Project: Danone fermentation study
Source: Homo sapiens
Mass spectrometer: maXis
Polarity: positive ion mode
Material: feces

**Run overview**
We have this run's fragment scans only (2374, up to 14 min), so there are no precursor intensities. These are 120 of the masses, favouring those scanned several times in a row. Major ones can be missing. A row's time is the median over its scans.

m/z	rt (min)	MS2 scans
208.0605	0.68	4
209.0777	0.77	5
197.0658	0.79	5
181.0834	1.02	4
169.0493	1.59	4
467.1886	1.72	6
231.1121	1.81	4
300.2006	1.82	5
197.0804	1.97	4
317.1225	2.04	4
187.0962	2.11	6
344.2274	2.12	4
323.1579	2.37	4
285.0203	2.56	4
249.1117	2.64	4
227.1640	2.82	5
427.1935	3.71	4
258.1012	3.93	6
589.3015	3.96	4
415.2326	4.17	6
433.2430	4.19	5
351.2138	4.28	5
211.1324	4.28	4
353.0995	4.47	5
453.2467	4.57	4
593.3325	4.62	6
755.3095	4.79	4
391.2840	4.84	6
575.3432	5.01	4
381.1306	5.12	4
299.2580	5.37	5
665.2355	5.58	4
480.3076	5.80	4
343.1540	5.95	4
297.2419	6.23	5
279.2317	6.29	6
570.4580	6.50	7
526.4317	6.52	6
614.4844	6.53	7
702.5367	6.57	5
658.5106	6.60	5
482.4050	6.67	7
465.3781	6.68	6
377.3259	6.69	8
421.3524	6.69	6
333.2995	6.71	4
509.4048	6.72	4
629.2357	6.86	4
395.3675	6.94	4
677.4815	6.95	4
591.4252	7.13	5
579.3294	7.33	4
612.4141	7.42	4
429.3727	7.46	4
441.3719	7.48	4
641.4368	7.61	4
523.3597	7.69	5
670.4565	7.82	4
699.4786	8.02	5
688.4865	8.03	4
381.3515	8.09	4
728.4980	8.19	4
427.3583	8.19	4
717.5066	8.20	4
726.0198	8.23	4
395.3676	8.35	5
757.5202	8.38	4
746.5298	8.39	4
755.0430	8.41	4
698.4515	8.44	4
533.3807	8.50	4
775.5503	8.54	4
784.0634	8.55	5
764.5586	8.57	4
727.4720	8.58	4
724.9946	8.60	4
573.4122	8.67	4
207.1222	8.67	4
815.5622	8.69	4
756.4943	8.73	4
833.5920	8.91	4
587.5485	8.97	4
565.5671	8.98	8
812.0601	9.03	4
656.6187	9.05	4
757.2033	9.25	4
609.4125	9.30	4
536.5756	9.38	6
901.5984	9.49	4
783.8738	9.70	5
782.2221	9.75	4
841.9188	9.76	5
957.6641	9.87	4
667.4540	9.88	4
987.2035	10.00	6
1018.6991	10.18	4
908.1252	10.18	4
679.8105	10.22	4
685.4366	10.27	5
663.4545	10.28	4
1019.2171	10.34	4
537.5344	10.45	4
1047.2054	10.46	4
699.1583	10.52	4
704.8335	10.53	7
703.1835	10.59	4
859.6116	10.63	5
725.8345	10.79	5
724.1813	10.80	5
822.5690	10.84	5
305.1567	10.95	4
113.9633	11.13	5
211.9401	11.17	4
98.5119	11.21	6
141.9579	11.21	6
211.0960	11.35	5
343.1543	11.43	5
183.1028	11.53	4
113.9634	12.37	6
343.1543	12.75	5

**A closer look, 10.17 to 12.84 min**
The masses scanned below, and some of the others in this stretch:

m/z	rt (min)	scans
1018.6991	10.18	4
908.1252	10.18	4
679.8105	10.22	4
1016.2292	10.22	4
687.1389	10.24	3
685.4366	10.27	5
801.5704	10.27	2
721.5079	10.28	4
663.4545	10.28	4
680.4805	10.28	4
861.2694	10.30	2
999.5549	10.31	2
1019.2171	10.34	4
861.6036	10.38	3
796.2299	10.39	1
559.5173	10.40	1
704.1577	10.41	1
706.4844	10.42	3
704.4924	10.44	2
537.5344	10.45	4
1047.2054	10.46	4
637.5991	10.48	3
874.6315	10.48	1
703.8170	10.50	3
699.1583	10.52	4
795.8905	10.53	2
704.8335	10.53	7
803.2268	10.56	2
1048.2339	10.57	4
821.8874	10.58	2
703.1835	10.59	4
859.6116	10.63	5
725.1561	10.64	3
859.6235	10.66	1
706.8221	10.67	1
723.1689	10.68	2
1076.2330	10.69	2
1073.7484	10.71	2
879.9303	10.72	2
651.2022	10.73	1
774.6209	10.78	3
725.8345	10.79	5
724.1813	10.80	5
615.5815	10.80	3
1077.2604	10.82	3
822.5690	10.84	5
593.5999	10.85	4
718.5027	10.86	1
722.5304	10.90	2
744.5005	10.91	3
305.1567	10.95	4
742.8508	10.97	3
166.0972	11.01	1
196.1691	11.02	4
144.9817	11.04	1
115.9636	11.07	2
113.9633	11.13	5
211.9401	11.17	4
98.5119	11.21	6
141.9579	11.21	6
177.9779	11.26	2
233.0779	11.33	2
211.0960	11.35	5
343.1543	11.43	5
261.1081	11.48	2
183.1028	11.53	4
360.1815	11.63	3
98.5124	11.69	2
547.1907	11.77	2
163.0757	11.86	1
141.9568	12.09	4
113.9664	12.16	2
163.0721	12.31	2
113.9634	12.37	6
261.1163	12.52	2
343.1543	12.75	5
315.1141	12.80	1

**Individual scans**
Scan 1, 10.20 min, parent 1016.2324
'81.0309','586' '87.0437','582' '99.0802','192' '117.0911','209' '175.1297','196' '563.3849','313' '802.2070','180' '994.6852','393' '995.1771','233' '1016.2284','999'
Low-mass fragments fit 117.0911 C6H13O2+, 99.0802 C6H11O+, 87.0437 C4H7O2+. No confident formula. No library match.

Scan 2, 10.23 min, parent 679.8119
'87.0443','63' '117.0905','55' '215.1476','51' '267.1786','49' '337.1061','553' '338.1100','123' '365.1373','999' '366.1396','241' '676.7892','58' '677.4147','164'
Low-mass fragments fit 117.0905 C6H13O2+, 87.0443 C4H7O2+. No confident formula. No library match.

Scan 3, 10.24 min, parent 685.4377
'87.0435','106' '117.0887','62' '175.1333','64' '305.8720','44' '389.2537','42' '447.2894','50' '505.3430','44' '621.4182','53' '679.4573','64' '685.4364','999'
Best ion formula, uncertain: C42H63NaO4P+. This ion alone may not settle the call.

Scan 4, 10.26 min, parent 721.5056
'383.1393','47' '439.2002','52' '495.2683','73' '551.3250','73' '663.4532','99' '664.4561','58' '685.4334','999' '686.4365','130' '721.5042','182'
Best ion formula, uncertain: C44H70N2O4P+. This ion alone may not settle the call. Some main peaks are unassigned, so the spectrum may be mixed.

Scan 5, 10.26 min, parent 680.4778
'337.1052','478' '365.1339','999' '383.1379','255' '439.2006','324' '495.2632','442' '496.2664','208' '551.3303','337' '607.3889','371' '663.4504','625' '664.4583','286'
Best ion formula, uncertain: C42H67NO4P+.

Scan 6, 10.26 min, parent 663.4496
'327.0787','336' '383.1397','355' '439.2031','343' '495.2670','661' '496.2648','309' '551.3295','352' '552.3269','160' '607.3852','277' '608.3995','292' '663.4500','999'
Losses from the precursor: C4H8 to 607.3852. No confident formula. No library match.

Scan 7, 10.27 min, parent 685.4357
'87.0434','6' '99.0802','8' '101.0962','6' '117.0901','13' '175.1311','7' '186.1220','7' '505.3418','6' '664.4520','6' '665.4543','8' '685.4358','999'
Best ion formula, uncertain: C42H63NaO4P+. This ion alone may not settle the call.

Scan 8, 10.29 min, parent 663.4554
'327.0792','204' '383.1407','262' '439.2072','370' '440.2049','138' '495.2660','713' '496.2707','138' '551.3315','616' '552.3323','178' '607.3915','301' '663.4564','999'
[M+H]+ of Tris(2,4-di-tert-butylphenyl)phosphate (C42H63O4P); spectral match. CC(C)(C)c1ccc(OP(=O)(Oc2ccc(C(C)(C)C)cc2C(C)(C)C)Oc2ccc(C(C)(C)C)cc2C(C)(C)C)c(C(C)(C)C)c1.
Peak formulas, by exact mass:
383.1407: C22H24O4P+
495.2660: C30H40O4P+ (C12H24 lost)
663.4564: precursor

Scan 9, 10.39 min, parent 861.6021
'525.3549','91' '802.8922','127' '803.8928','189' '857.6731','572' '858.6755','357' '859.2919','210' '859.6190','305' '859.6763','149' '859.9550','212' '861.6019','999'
No confident formula. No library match.

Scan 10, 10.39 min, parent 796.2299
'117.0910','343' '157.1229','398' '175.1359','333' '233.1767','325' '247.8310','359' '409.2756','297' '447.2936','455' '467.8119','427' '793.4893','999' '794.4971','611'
Low-mass fragments fit 117.0910 C6H13O2+. No confident formula. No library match.

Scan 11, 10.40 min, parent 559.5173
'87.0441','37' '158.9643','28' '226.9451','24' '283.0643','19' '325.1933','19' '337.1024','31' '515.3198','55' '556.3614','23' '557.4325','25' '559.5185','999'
Best ion formula, uncertain: C34H68N2NaO2+. This ion alone may not settle the call.

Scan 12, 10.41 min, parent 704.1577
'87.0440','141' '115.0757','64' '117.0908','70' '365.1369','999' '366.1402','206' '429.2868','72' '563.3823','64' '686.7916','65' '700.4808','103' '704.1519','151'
Low-mass fragments fit 117.0908 C6H13O2+, 87.0440 C4H7O2+. No confident formula. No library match.

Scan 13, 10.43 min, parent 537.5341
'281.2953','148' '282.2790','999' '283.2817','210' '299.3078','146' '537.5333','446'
Tentatively N-[2-(hexadecanoylamino)ethyl]hexadecanamide, CCCCCCCCCCCCCCCC(=O)NCCNC(=O)CCCCCCCCCCCCCCC or a related isomer (C34H68N2O2, [M+H]+). This scan alone may not settle the call. Confidence 0.70.
Peak formulas, by exact mass:
282.2790: C18H36NO+
537.5333: precursor

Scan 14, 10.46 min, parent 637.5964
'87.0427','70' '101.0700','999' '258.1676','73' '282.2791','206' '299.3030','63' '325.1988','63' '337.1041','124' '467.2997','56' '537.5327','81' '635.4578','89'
Likely inorganic or metal-containing ion. This scan alone may not settle the call. Confidence 0.72.

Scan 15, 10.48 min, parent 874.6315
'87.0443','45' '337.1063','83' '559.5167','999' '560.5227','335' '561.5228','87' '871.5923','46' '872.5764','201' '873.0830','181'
Best ion formula, uncertain: C51H89NO8P+. Confidence 0.58.
Peak formulas, by exact mass:
87.0443: C4H7O2+
337.1063: C20H17O5+

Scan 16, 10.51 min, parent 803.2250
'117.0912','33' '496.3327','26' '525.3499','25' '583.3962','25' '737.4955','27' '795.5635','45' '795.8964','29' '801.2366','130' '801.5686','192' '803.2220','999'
No confident formula. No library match.

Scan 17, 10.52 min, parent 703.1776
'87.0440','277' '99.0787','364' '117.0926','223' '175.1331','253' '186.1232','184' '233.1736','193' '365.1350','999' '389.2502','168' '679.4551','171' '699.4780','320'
Low-mass fragments fit 87.0440 C4H7O2+. No confident formula. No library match.

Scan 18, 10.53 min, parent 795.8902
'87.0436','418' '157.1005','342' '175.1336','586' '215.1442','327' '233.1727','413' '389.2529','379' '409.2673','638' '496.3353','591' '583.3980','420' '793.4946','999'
Low-mass fragments fit 157.1005 C12H13+, 87.0436 C4H7O2+. No confident formula. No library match.

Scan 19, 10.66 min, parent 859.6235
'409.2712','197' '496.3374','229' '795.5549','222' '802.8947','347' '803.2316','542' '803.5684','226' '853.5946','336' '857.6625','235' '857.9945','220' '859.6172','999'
No confident formula. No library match.

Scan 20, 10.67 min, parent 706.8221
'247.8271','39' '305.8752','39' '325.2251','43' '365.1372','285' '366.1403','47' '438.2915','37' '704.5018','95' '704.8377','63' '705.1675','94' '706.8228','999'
No confident formula. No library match.

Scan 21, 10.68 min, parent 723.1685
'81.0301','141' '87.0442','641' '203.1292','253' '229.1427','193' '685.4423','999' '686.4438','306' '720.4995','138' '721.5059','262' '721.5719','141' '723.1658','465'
Low-mass fragments fit 87.0442 C4H7O2+. No confident formula. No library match.

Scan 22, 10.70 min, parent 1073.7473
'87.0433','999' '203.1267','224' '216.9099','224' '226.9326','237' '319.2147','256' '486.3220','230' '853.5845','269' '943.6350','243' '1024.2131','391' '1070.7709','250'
Low-mass fragments fit 87.0433 C4H7O2+. No confident formula. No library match.

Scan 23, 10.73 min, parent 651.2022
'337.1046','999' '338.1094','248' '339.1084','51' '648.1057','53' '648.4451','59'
Candidate ion formulas, none certain: C29H35N2O15+, score 0.34. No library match.

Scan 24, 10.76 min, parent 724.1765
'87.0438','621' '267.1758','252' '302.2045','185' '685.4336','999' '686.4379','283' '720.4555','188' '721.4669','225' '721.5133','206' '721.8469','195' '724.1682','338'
Low-mass fragments fit 87.0438 C4H7O2+. No confident formula. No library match.

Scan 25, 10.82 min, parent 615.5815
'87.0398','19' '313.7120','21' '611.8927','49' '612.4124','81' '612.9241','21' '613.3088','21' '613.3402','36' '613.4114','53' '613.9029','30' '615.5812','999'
Best ion formula, uncertain: C38H76N2NaO2+. This ion alone may not settle the call.

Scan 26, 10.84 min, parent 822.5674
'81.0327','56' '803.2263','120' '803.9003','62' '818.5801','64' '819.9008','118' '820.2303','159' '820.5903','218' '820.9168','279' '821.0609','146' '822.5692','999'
No confident formula. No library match.

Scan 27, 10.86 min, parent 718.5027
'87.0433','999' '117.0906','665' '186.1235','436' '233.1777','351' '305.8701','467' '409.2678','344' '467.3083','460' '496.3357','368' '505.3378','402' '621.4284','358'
Low-mass fragments fit 117.0906 C6H13O2+, 87.0433 C4H7O2+. No confident formula. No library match.

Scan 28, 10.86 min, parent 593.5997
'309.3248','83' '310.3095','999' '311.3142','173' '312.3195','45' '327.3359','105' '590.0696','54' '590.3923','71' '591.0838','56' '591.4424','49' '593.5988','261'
Tentatively CCCCCCCCCCCCCCCCCC(=O)NCCNC(=O)CCCCCCCCCCCCCCCCC or a related isomer (C38H76N2O2, [M+H]+). This scan alone may not settle the call. Confidence 0.61.
Peak formulas, by exact mass:
309.3248: C20H41N2+
310.3095: C20H40NO+
327.3359: C20H43N2O+
593.5988: precursor

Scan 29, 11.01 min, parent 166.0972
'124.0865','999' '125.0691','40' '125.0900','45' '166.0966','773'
Ion C8H12N3O+, likely [M+H]+ of C8H11N3O; structure open. Confidence 0.99.
Peak formulas, by exact mass:
124.0865: C6H10N3+ (C2H2O lost)
166.0966: precursor
Chance of each structure for C8H11N3O [M+H]+:
N-(4,6-dimethylpyrimidin-2-yl)acetamide, CC(=O)Nc1nc(C)cc(C)n1, p=5%
N-(2,5-dimethylpyrimidin-4-yl)acetamide, CC(=O)Nc1nc(C)ncc1C (in silico), p=5%
none of these, p=90%

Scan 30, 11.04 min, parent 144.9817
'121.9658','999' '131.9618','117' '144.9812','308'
Likely inorganic or metal-containing ion. Confidence 0.80.

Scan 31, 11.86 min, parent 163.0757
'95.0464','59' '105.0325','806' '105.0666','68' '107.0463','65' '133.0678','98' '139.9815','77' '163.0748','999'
Composition C10H11O2+; not identified further. Confidence 1.00.
Peak formulas, by exact mass:
105.0325: C7H5O+ (C3H6O lost)
163.0748: precursor
Chance of each structure for C10H10O2 [M+H]+:
Allyl benzoate, C=CCOC(=O)c1ccccc1, p=29%
Benzoylacetone, CC(=O)CC(=O)c1ccccc1, p=17%
none of these, p=54%

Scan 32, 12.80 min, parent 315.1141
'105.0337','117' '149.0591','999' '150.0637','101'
Candidate ion formulas, none certain: C19H20ClO2+, score 0.37; C18H20O3P+, score 0.10. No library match.

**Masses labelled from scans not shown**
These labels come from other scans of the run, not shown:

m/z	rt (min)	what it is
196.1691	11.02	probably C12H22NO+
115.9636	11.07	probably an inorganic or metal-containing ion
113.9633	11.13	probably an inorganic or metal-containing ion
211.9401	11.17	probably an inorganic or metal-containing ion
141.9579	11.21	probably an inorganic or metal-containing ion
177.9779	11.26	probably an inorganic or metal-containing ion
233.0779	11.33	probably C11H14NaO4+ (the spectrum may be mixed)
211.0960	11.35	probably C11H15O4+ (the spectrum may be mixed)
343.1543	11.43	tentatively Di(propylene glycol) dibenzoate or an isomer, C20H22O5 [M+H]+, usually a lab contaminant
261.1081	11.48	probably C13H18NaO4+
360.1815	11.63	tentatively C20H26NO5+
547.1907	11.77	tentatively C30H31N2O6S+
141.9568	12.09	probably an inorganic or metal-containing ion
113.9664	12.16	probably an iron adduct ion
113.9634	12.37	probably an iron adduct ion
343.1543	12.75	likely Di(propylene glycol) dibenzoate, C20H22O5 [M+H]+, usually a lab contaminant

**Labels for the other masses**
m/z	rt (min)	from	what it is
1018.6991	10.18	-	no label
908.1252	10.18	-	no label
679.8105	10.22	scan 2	no label
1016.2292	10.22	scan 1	no label
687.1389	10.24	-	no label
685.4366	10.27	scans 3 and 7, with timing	probably [M+Na]+ of the molecule that gives 663.4545 (putatively Tris(2,4-di-tert-butylphenyl)phosphate), usually a lab contaminant
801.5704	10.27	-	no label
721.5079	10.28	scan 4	tentatively C44H70N2O4P+ (the spectrum may be mixed)
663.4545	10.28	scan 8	putatively Tris(2,4-di-tert-butylphenyl)phosphate, C42H63O4P [M+H]+, usually a lab contaminant
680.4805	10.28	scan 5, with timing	probably [M+NH4]+ of the molecule that gives 663.4545 (putatively Tris(2,4-di-tert-butylphenyl)phosphate), usually a lab contaminant
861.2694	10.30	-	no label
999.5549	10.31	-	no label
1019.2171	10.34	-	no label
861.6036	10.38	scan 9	no label
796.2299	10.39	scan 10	no label
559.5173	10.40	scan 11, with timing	probably [M+Na]+ of the molecule that gives 537.5344 (tentatively N-[2-(hexadecanoylamino)ethyl]hexadecanamide or an isomer), usually a lab contaminant
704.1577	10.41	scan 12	no label
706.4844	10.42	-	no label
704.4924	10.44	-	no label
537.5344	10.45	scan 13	tentatively N-[2-(hexadecanoylamino)ethyl]hexadecanamide or an isomer, C34H68N2O2 [M+H]+, usually a lab contaminant
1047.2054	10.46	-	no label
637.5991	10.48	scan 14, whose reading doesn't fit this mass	no label
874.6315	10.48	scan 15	tentatively C51H89NO8P+
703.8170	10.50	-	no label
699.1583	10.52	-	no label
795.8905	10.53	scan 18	no label
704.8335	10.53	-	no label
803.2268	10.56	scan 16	no label
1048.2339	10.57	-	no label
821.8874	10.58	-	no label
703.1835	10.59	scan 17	no label
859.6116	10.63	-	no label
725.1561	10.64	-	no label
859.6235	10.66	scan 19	no label
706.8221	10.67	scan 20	no label
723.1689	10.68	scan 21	no label
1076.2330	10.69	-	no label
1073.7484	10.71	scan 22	no label
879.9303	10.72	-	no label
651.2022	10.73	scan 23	no label
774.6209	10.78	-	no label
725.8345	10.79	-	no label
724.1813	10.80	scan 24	no label
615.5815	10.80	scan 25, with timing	probably [M+Na]+ of the molecule that gives 593.5999 (C38H76N2O2), usually a lab contaminant
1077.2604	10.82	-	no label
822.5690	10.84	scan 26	no label
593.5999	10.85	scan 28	tentatively CCCCCCCCCCCCCCCCCC(=O)NCCNC(=O)CCCCCCCCCCCCCCCCC or an isomer, C38H76N2O2 [M+H]+, usually a lab contaminant
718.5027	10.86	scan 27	no label
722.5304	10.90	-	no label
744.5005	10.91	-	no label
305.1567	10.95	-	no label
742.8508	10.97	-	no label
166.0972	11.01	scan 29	probably C8H11N3O [M+H]+
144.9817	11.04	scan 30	probably an inorganic or metal-containing ion
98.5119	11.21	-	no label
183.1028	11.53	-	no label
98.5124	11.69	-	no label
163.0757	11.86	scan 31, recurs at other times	C10H11O2+ (perhaps background, or a peak's tail)
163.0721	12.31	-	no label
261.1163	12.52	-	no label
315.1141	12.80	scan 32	no label

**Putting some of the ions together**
- At 10.28 min, 3 masses probably come from one molecule, putatively Tris(2,4-di-tert-butylphenyl)phosphate (C42H63O4P), usually a lab contaminant: 663.4545 [M+H]+, 685.4366 [M+Na]+ and 680.4805 [M+NH4]+.
- At 10.45 min, 2 masses probably come from one molecule, tentatively N-[2-(hexadecanoylamino)ethyl]hexadecanamide or an isomer (C34H68N2O2), usually a lab contaminant: 537.5344 [M+H]+ and 559.5173 [M+Na]+.
- At 10.85 min, 2 masses probably come from one molecule, tentatively CCCCCCCCCCCCCCCCCC(=O)NCCNC(=O)CCCCCCCCCCCCCCCCC or an isomer (C38H76N2O2), usually a lab contaminant: 593.5999 [M+H]+ and 615.5815 [M+Na]+.